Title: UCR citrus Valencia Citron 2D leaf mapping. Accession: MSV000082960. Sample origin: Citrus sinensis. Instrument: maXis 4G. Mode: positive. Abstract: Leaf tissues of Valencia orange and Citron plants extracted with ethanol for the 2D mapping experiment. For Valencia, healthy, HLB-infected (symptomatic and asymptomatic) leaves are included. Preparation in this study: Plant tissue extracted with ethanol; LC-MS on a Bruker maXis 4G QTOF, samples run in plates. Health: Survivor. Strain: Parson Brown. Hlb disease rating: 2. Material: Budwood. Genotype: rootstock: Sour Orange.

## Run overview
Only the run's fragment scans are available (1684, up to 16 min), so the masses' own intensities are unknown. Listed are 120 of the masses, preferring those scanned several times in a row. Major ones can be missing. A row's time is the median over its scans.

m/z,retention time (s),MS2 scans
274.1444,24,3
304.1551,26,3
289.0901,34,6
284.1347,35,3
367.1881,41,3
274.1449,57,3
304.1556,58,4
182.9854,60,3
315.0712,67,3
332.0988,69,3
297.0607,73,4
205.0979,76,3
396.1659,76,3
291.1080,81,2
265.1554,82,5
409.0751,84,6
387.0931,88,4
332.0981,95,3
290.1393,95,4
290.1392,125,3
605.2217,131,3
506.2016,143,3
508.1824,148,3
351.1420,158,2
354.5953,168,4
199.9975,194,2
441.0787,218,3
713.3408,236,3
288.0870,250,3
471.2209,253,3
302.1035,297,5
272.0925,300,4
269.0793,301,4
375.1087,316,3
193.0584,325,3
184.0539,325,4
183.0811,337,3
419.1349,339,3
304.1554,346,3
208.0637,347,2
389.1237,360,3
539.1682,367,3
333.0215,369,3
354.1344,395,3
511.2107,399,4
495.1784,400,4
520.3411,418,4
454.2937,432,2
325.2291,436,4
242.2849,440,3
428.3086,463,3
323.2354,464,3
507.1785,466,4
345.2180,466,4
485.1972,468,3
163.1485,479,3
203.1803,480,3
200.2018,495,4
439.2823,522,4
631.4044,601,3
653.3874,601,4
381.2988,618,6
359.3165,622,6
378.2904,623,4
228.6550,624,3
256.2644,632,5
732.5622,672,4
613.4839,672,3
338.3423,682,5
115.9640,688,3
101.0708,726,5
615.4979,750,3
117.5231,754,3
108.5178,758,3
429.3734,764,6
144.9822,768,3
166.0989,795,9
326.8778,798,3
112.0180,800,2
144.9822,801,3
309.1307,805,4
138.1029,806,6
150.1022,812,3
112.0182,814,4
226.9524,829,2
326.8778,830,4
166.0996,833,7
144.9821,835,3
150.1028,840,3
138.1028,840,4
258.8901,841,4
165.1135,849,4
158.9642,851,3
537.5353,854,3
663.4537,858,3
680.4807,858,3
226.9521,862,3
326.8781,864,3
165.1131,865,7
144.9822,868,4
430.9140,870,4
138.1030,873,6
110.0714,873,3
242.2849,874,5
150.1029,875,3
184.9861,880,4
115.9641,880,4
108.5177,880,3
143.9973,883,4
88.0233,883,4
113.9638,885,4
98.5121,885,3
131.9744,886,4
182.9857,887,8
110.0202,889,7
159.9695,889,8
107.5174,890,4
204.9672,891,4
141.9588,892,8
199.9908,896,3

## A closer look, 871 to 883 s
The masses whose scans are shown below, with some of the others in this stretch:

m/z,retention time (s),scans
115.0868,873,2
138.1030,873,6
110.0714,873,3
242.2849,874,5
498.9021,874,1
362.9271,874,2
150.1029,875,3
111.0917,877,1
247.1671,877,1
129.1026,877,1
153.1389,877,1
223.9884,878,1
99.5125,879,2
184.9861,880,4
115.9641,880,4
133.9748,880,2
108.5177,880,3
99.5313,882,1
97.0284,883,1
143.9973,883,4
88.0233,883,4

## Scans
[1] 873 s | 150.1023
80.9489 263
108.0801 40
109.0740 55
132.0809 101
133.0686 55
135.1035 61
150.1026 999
Best ion formula, uncertain: C8H12N3+. A better scan would help confirm this.

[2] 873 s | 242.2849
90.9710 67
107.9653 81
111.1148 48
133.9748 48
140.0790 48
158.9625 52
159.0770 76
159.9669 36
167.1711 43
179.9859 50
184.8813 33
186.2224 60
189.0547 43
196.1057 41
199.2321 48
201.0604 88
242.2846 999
Best ion formula, uncertain: C16H36N+. A better scan would help confirm this.

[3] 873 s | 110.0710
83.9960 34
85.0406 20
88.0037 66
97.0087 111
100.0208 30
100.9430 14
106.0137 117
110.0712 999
Ion formula C5H8N3+; adduct and structure open. A better scan would help confirm this.

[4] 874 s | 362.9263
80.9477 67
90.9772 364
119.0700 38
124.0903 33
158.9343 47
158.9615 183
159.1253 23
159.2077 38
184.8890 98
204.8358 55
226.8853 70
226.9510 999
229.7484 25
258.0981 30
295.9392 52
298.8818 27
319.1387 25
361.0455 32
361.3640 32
Reads as salt cluster ion.

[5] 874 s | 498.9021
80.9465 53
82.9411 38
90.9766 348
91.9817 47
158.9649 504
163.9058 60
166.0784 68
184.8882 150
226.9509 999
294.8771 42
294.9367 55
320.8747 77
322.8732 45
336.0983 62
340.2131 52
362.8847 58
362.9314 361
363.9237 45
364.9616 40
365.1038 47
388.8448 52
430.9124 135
Reads as salt cluster ion.

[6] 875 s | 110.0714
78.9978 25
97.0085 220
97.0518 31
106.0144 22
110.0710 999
C5H8N3+; most likely C5H7N3 as [M+H]+. No structure assigned.

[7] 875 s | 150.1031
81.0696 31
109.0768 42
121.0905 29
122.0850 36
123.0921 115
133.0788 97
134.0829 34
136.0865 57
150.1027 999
Best ion formula, uncertain: C8H12N3+.
Assigned peaks:
- 81.0696 C6H9+ loss of C2H3N3
- 109.0768 C6H9N2+ loss of C2H3N
- 123.0921 C7H11N2+ loss of HCN
- 136.0865 C7H10N3+ loss of CH2
- 150.1027 C8H12N3+ precursor

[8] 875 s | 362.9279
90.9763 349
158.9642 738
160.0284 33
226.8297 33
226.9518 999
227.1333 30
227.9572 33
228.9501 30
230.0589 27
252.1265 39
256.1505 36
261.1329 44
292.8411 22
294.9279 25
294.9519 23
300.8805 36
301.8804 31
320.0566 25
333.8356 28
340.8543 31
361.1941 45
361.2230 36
Reads as salt cluster ion.

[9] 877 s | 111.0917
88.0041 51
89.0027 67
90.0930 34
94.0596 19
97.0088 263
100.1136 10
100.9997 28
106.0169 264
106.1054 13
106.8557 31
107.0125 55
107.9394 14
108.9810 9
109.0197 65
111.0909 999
Best ion formula, uncertain: C6H11N2+. A better scan would help confirm this.

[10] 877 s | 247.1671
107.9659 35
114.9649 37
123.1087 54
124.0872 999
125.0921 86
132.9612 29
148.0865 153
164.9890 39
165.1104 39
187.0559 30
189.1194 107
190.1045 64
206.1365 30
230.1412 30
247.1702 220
Best ion formula, uncertain: C12H19N6+. A better scan would help confirm this.
Assigned peaks:
- 124.0872 C6H10N3+
- 148.0865 C8H10N3+ loss of C4H9N3

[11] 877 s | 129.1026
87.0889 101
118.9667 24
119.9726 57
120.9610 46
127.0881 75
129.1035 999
Best ion formula, uncertain: C6H13N2O+.

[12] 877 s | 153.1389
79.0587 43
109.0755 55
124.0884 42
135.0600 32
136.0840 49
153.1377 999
Best ion formula, uncertain: C9H17N2+.

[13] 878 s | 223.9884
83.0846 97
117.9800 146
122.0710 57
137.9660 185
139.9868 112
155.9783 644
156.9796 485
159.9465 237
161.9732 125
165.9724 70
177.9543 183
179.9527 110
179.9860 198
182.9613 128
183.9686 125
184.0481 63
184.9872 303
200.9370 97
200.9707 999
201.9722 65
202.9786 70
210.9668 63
Reads as inorganic or metal-containing ion.

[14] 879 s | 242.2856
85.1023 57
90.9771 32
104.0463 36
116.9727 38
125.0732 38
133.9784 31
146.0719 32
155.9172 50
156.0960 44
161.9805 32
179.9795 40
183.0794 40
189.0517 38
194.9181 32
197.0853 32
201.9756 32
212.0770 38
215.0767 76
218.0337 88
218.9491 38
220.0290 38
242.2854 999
Best ion formula, uncertain: C16H36N+. A better scan would help confirm this.

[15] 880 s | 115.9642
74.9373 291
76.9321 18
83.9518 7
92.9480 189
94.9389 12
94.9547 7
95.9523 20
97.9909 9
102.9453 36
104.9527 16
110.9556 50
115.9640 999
Reads as inorganic or metal-containing ion.

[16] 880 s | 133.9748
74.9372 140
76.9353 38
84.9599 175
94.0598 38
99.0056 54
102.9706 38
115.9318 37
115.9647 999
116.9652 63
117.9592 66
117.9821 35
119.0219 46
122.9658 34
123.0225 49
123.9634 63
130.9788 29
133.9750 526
Reads as inorganic or metal-containing ion.

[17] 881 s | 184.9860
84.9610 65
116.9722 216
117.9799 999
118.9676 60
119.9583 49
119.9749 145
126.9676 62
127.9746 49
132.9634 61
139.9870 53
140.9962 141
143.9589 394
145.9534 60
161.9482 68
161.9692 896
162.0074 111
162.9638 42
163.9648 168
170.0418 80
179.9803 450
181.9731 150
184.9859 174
Reads as inorganic or metal-containing ion.

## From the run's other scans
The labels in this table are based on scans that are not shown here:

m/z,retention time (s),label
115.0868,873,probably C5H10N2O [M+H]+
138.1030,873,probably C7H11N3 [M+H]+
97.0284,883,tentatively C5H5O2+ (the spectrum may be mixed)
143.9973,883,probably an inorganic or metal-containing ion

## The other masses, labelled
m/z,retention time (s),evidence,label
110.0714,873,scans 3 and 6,probably C5H7N3 [M+H]+
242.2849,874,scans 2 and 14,tentatively C16H36N+
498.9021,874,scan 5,probably a salt cluster ion
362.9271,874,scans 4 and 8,probably a salt cluster ion
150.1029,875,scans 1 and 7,tentatively C8H12N3+
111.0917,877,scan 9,tentatively C6H11N2+
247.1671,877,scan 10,tentatively C12H19N6+
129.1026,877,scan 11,tentatively C6H13N2O+
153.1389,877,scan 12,tentatively C9H17N2+
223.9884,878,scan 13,probably an inorganic or metal-containing ion
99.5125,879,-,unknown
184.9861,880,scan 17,probably an inorganic or metal-containing ion
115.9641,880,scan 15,probably an inorganic or metal-containing ion
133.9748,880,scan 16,probably an inorganic or metal-containing ion
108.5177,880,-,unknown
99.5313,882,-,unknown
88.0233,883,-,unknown